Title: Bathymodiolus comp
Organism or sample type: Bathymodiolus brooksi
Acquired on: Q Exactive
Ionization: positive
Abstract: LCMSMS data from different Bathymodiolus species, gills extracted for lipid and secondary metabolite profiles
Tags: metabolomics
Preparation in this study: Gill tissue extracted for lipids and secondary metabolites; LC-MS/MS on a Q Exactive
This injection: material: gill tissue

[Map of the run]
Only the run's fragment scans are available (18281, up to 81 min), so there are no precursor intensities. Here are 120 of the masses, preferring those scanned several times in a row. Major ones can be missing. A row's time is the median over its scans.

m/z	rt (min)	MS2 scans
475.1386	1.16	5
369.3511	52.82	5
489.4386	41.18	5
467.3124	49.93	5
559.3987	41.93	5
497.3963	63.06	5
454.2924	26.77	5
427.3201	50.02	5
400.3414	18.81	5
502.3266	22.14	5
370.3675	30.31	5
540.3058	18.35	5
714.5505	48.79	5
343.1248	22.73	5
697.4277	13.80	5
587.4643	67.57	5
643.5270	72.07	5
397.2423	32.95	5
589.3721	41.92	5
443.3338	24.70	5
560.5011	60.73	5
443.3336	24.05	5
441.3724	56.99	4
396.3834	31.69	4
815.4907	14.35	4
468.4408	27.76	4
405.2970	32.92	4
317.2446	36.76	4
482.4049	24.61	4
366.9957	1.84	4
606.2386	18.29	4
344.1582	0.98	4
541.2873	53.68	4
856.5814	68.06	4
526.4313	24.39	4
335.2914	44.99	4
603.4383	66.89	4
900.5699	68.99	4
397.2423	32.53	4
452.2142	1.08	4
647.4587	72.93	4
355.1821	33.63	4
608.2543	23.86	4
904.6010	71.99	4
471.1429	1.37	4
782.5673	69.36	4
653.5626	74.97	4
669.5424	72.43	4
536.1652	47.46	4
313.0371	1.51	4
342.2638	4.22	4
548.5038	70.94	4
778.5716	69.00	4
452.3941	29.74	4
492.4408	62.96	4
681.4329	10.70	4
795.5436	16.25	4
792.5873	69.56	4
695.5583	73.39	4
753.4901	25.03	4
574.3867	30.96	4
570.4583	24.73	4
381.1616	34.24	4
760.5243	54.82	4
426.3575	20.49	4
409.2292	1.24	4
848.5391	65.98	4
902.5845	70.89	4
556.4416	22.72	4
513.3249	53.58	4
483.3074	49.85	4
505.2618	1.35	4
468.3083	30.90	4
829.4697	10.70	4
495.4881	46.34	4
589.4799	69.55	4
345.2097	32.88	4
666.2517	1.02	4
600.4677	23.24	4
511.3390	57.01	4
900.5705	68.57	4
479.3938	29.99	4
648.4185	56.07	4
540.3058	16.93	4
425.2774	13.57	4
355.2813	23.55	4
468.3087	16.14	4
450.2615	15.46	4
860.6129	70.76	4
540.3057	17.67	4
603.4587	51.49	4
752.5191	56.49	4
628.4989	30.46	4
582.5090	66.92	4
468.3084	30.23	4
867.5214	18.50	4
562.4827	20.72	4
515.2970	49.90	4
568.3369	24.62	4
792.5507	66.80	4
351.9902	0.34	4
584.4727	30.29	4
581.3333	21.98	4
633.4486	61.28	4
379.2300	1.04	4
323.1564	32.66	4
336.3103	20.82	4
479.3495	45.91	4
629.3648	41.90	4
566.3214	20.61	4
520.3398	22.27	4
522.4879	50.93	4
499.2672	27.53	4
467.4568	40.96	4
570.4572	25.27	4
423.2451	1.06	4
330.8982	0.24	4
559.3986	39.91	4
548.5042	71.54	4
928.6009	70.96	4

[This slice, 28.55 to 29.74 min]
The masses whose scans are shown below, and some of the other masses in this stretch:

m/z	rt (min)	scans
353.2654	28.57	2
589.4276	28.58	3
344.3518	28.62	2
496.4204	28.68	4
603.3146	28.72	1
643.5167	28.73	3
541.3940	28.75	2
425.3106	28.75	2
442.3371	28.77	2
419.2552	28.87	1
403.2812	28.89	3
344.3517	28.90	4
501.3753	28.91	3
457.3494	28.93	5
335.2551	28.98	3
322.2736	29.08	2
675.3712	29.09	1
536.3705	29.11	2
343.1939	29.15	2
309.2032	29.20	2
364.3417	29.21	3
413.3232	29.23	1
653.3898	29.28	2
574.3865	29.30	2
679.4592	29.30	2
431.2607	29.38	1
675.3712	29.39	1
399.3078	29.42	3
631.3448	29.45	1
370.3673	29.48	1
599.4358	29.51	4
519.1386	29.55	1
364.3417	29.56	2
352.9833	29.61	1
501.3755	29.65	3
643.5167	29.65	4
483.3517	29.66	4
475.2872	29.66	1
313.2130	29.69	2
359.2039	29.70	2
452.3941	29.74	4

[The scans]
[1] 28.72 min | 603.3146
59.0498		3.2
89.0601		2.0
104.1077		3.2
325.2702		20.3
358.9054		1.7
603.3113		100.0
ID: Low-mass fragments fit 104.1077 C5H14NO+, 89.0601 C4H9O2+, 59.0498 C3H7O+.

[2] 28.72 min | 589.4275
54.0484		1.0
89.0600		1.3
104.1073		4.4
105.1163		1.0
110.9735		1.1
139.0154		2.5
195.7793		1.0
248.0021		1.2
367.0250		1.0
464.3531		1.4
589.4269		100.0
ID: Low-mass fragments fit 104.1073 C5H14NO+, 89.0600 C4H9O2+.

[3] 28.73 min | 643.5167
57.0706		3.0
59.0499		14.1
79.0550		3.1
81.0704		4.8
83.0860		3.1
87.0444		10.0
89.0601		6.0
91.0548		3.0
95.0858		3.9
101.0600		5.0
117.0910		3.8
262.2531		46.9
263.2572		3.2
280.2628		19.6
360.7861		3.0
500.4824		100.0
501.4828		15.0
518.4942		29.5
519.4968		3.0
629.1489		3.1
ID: Tentatively CCCCCCCCCC=CCCC=CC(O)C(COP(=O)(O)CCN)NC(=O)CCCCCCCCCCCCCCC or a related isomer (C36H71N2O5P, [M+H]+). Estimated probability 0.52. Class: Sphingolipids.
Chance of each structure for C36H71N2O5P [M+H]+:
- CCCCCCCCCC=CCCC=CC(O)C(COP(=O)(O)CCN)NC(=O)CCCCCCCCCCCCCCC (0.37)
- none of these (0.63)
Fragment ions:
- 59.0499 C3H7O+
- 81.0704 C6H9+
- 87.0444 C4H7O2+
- 101.0600 C5H9O2+
- 262.2531 C18H32N+
- 500.4824 C34H62NO+
- 518.4942 C34H64NO2+

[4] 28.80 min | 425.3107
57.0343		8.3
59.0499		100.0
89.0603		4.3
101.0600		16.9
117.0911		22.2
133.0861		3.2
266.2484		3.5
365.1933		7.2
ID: [M+H]+ of C21H44O8, probably PPG (7), CC(O)COC(C)COC(C)COC(C)COC(C)COC(C)COC(C)CO. Estimated probability 0.72. Class: Organooxygen compounds.
Chance of each structure for C21H44O8 [M+H]+:
- PPG (7), CC(O)COC(C)COC(C)COC(C)COC(C)COC(C)COC(C)CO (0.72)
- none of these (0.28)
Fragment ions:
- 57.0343 C3H5O+
- 59.0499 C3H7O+
- 89.0603 C4H9O2+ (*COC(C)CO)
- 101.0600 C5H9O2+
- 117.0911 C6H13O2+

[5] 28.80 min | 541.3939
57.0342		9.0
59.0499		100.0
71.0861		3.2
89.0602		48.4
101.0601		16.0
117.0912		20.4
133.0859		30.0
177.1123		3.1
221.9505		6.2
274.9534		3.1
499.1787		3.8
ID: [M+H]+ of C27H56O10; probably PPG (9), CC(O)COC(C)COC(C)COC(C)COC(C)COC(C)COC(C)COC(C)COC(C)CO or a near isomer. Estimated probability 0.78. Class: Organooxygen compounds.
Chance of each structure for C27H56O10 [M+H]+:
- PPG (9), CC(O)COC(C)COC(C)COC(C)COC(C)COC(C)COC(C)COC(C)COC(C)CO (0.50)
- none of these (0.50)
Fragment ions:
- 57.0342 C3H5O+
- 59.0499 C3H7O+
- 89.0602 C4H9O2+
- 101.0601 C5H9O2+
- 117.0912 C6H13O2+
- 133.0859 C6H13O3+

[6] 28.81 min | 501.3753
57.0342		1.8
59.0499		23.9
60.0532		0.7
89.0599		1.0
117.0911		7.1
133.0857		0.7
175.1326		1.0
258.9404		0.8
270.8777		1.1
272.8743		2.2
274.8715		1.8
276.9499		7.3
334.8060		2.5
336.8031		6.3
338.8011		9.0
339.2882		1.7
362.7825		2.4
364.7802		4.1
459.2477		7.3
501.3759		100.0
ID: Ion formula probably C26H54NaO7+.

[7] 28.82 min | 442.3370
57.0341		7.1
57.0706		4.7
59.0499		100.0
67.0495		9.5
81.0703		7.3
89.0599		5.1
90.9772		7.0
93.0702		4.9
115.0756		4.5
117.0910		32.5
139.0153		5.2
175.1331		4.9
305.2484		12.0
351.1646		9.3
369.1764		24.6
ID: [M+NH4]+ of C21H44O8; probably PPG (7), CC(O)COC(C)COC(C)COC(C)COC(C)COC(C)COC(C)CO or a near isomer. Estimated probability 0.88. Class: Organooxygen compounds.
Chance of each structure for C21H44O8 [M+NH4]+:
- PPG (7), CC(O)COC(C)COC(C)COC(C)COC(C)COC(C)COC(C)CO (0.32)
- CC(O)COCC(C)OCC(C)OCC(C)OCC(C)OCC(C)OCC(C)O (0.06)
- none of these (0.62)
Fragment ions:
- 57.0341 C3H5O+
- 57.0706 C4H9+
- 59.0499 C3H7O+
- 81.0703 C6H9+
- 89.0599 C4H9O2+
- 93.0702 C7H9+
- 115.0756 C6H11O2+
- 117.0910 C6H13O2+
- 175.1331 C9H19O3+

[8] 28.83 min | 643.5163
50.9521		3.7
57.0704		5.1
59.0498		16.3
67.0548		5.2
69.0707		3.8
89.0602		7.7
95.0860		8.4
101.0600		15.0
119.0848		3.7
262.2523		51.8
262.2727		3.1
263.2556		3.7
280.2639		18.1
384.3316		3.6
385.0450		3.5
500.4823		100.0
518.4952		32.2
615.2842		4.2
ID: Ion formula C36H72N2O5P+; adduct and structure open.

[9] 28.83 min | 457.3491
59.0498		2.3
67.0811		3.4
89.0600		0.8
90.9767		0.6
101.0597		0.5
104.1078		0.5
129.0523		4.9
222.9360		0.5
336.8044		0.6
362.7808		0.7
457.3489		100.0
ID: Low-mass fragments fit 101.0597 C5H9O2+, 89.0600 C4H9O2+, 59.0498 C3H7O+.

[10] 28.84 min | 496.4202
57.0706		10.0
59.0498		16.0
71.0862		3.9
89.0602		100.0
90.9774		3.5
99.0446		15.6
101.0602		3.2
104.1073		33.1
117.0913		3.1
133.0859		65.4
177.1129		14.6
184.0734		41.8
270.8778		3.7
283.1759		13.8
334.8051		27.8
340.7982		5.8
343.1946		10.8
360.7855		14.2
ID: Low-mass fragments fit 133.0859 C6H13O3+, 104.1073 C5H14NO+, 99.0446 C5H7O2+, 89.0602 C4H9O2+.

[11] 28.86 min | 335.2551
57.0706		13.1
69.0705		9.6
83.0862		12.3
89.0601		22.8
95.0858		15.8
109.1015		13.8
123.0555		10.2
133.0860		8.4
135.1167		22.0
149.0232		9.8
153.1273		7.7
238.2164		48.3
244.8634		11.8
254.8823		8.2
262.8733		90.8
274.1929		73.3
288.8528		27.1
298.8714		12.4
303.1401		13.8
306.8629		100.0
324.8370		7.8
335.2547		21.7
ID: Low-mass fragments fit 153.1273 C10H17O+, 135.1167 C10H15+, 133.0860 C6H13O3+, 123.0555 C6H7N2O+, 109.1015 C8H13+, 95.0858 C7H11+, 89.0601 C4H9O2+, 83.0862 C6H11+, 69.0705 C5H9+.

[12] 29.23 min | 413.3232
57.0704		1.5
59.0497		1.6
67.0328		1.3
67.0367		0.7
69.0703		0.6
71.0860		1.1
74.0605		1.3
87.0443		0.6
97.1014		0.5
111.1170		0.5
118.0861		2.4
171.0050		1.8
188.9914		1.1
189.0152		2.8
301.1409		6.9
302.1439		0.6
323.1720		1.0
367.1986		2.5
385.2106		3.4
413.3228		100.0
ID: Ion formula probably C22H46NaO5+. Another ion of the same compound would help confirm this.

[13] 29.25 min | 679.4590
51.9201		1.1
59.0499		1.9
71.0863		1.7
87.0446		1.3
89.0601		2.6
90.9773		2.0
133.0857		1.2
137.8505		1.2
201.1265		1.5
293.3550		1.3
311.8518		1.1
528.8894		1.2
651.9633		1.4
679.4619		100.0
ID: [M+Na]+ of C33H68O12, probably PPG (11), CC(O)COC(C)COC(C)COC(C)COC(C)COC(C)COC(C)COC(C)COC(C)COC(C)COC(C)CO. Estimated probability 0.83. Class: Organooxygen compounds. Another ion of the same compound would help confirm this.
Fragment ions:
- 59.0499 C3H7O+
- 71.0863 C5H11+
- 87.0446 C4H7O2+
- 89.0601 C4H9O2+ (*COC(C)CO)
- 133.0857 C6H13O3+
- 679.4619 C33H68NaO12+ (precursor)

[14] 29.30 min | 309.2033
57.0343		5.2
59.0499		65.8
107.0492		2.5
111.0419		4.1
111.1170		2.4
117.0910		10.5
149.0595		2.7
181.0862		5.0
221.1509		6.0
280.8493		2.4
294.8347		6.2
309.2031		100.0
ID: Tentatively 2,2,4-Trimethyl-1,3-pentadienol diisobutyrate, CC(C)C(=O)OCC(C)(C)C(OC(=O)C(C)C)C(C)C (C16H30O4, [M+Na]+). Estimated probability 0.52.
Chance of each structure for C16H30O4 [M+Na]+:
- 2,2,4-Trimethyl-1,3-pentadienol diisobutyrate, CC(C)C(=O)OCC(C)(C)C(OC(=O)C(C)C)C(C)C (0.52)
- none of these (0.48)
Fragment ions:
- 57.0343 C3H5O+
- 59.0499 C3H7O+
- 111.0419 C4H8NaO2+
- 117.0910 C6H13O2+
- 221.1509 C12H22NaO2+
- 309.2031 C16H30NaO4+ (precursor)

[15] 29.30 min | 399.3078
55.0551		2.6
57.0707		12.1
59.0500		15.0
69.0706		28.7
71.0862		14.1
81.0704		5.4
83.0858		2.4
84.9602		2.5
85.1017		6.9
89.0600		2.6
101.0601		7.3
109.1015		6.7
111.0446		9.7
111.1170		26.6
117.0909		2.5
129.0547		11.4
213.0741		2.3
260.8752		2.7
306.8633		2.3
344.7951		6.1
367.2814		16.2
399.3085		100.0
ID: Low-mass fragments fit 129.0547 C6H9O3+, 117.0909 C6H13O2+, 111.1170 C8H15+, 111.0446 C6H7O2+, 109.1015 C8H13+, 101.0601 C5H9O2+, 89.0600 C4H9O2+, 85.1017 C6H13+, 83.0858 C6H11+, 81.0704 C6H9+, 71.0862 C5H11+, 69.0706 C5H9+.

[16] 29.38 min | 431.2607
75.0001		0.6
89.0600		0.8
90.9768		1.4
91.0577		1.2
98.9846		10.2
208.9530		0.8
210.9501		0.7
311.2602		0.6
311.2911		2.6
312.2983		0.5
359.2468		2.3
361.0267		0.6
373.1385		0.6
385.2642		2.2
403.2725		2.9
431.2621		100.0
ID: Ion formula probably C20H40NaO8+. Another ion of the same compound would help confirm this.

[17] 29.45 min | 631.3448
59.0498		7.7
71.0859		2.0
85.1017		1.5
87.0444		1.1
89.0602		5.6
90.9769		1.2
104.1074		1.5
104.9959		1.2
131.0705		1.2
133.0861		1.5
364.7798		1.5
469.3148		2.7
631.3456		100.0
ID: Low-mass fragments fit 133.0861 C6H13O3+, 131.0705 C6H11O3+, 104.1074 C5H14NO+, 89.0602 C4H9O2+, 87.0444 C4H7O2+, 85.1017 C6H13+, 71.0859 C5H11+, 59.0498 C3H7O+.

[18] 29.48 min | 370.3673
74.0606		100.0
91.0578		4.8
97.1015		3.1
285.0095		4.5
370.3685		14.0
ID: Likely formula C23H47NO2 ([M+H]+, ion C23H48NO2+). Estimated probability 0.80.
Chance of each structure for C23H47NO2 [M+H]+:
- 1-hydroxy-2,2,6,6-tetramethyl-4-tetradecoxypiperidine, CCCCCCCCCCCCCCOC1CC(C)(C)N(O)C(C)(C)C1 (0.12)
- none of these (0.88)
Fragment ions:
- 74.0606 C3H8NO+
- 370.3685 C23H48NO2+ (precursor)

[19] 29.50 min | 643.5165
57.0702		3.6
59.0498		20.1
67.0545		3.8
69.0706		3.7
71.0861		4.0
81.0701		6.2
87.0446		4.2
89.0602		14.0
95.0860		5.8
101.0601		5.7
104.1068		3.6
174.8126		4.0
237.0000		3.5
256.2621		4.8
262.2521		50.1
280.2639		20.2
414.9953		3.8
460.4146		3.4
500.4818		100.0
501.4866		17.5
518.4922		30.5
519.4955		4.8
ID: Ion formula C36H72N2O5P+; adduct and structure open.

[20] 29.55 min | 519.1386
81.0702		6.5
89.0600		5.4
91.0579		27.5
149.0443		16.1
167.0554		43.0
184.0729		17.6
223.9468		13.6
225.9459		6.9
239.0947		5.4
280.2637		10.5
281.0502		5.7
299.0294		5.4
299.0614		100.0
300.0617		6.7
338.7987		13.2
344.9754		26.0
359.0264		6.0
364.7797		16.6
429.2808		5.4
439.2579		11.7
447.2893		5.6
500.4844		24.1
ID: Reads as siloxane background ion. Estimated probability 0.95.

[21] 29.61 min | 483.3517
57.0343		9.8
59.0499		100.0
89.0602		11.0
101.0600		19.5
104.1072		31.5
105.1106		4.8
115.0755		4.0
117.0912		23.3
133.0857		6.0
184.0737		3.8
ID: Tentatively CC(O)COC(C)COC(C)COC(C)COCC(C)OCC(C)OCC(C)OCC(C)O or a related isomer (C24H50O9, [M+H]+). Estimated probability 0.50. Class: Organooxygen compounds.
Fragment ions:
- 57.0343 C3H5O+
- 59.0499 C3H7O+
- 89.0602 C4H9O2+
- 101.0600 C5H9O2+
- 117.0912 C6H13O2+
- 133.0857 C6H13O3+

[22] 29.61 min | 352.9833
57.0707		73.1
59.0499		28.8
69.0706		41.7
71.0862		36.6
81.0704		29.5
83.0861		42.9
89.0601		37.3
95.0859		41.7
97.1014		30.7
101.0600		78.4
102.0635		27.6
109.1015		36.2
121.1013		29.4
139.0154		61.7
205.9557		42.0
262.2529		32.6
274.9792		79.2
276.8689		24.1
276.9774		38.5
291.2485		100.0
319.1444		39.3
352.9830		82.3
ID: Low-mass fragments fit 121.1013 C9H13+, 109.1015 C8H13+, 101.0600 C5H9O2+, 97.1014 C7H13+, 95.0859 C7H11+, 89.0601 C4H9O2+, 83.0861 C6H11+, 81.0704 C6H9+, 71.0862 C5H11+, 69.0706 C5H9+.

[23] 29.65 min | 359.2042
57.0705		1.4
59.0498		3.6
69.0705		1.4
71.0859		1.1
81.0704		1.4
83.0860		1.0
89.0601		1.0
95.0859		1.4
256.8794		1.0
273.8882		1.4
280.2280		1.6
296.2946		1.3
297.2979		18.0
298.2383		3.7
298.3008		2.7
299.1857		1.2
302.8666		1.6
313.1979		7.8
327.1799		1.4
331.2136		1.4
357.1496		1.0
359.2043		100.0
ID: Low-mass fragments fit 95.0859 C7H11+, 89.0601 C4H9O2+, 83.0860 C6H11+, 81.0704 C6H9+, 71.0859 C5H11+, 69.0705 C5H9+, 59.0498 C3H7O+, 57.0705 C4H9+.

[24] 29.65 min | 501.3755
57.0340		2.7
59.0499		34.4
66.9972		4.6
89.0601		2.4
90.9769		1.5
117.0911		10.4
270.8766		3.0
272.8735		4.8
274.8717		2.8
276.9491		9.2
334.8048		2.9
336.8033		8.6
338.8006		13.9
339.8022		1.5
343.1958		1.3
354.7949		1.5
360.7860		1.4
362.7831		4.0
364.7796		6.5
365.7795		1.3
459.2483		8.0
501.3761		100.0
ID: Ion formula probably C26H54NaO7+. Another ion of the same compound would help confirm this.

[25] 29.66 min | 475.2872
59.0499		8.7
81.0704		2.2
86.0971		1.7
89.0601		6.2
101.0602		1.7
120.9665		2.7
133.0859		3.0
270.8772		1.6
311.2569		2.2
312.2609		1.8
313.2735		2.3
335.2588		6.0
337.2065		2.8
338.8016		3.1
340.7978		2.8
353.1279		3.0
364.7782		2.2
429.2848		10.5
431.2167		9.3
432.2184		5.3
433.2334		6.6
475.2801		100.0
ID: Low-mass fragments fit 133.0859 C6H13O3+, 101.0602 C5H9O2+, 89.0601 C4H9O2+, 86.0971 C5H12N+, 81.0704 C6H9+.

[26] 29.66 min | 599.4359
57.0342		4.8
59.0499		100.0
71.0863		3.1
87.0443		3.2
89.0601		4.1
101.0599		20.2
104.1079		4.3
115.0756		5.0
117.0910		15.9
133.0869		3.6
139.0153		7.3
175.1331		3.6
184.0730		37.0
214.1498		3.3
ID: Low-mass fragments fit 117.0910 C6H13O2+, 101.0599 C5H9O2+.

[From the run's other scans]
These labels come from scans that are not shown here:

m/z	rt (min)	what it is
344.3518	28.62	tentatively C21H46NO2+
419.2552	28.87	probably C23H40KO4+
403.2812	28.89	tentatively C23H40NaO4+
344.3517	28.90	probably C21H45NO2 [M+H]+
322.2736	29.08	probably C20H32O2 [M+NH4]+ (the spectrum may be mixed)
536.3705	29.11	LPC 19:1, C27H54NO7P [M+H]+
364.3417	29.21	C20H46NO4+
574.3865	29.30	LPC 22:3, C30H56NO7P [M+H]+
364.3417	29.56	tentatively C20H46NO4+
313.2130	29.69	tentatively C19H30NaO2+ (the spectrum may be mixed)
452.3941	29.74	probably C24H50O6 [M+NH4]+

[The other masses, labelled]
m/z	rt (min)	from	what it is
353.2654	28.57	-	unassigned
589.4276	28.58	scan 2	unassigned
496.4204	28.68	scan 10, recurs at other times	unassigned (perhaps background, or a peak's tail)
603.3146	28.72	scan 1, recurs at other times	unassigned (perhaps background, or a peak's tail)
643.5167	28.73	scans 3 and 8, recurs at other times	tentatively CCCCCCCCCC=CCCC=CC(O)C(COP(=O)(O)CCN)NC(=O)CCCCCCCCCCCCCCC or an isomer, C36H71N2O5P [M+H]+ (perhaps background, or a peak's tail)
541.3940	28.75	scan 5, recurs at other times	likely PPG (9) or an isomer, C27H56O10 [M+H]+, usually a lab contaminant (perhaps background, or a peak's tail)
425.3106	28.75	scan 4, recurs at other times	likely PPG (7), C21H44O8 [M+H]+, usually a lab contaminant (perhaps background, or a peak's tail)
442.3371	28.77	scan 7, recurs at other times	likely PPG (7) or an isomer, C21H44O8 [M+NH4]+, usually a lab contaminant (perhaps background, or a peak's tail)
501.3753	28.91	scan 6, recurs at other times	tentatively C26H54NaO7+ (perhaps background, or a peak's tail)
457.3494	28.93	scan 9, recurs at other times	unassigned (perhaps background, or a peak's tail)
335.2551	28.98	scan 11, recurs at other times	unassigned (perhaps background, or a peak's tail)
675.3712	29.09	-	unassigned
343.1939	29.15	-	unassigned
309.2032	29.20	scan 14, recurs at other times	tentatively 2,2,4-Trimethyl-1,3-pentadienol diisobutyrate, C16H30O4 [M+Na]+, usually a lab contaminant (perhaps background, or a peak's tail)
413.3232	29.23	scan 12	tentatively C22H46NaO5+
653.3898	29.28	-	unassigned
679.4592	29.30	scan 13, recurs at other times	likely PPG (11), C33H68O12 [M+Na]+, usually a lab contaminant (perhaps background, or a peak's tail)
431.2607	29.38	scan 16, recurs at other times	tentatively C20H40NaO8+ (perhaps background, or a peak's tail)
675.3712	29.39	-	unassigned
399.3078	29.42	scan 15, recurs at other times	unassigned (perhaps background, or a peak's tail)
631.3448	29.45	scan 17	unassigned
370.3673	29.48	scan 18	probably C23H47NO2 [M+H]+
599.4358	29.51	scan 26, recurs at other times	unassigned (perhaps background, or a peak's tail)
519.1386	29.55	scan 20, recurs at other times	probably a siloxane background ion (perhaps background, or a peak's tail)
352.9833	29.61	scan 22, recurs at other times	unassigned (perhaps background, or a peak's tail)
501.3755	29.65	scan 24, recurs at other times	tentatively C26H54NaO7+ (perhaps background, or a peak's tail)
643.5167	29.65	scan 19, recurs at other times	probably C36H72N2O5P+ (perhaps background, or a peak's tail)
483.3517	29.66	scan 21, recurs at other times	tentatively CC(O)COC(C)COC(C)COC(C)COCC(C)OCC(C)OCC(C)OCC(C)O or an isomer, C24H50O9 [M+H]+ (perhaps background, or a peak's tail)
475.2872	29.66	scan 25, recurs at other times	unassigned (perhaps background, or a peak's tail)
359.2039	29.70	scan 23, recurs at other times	unassigned (perhaps background, or a peak's tail)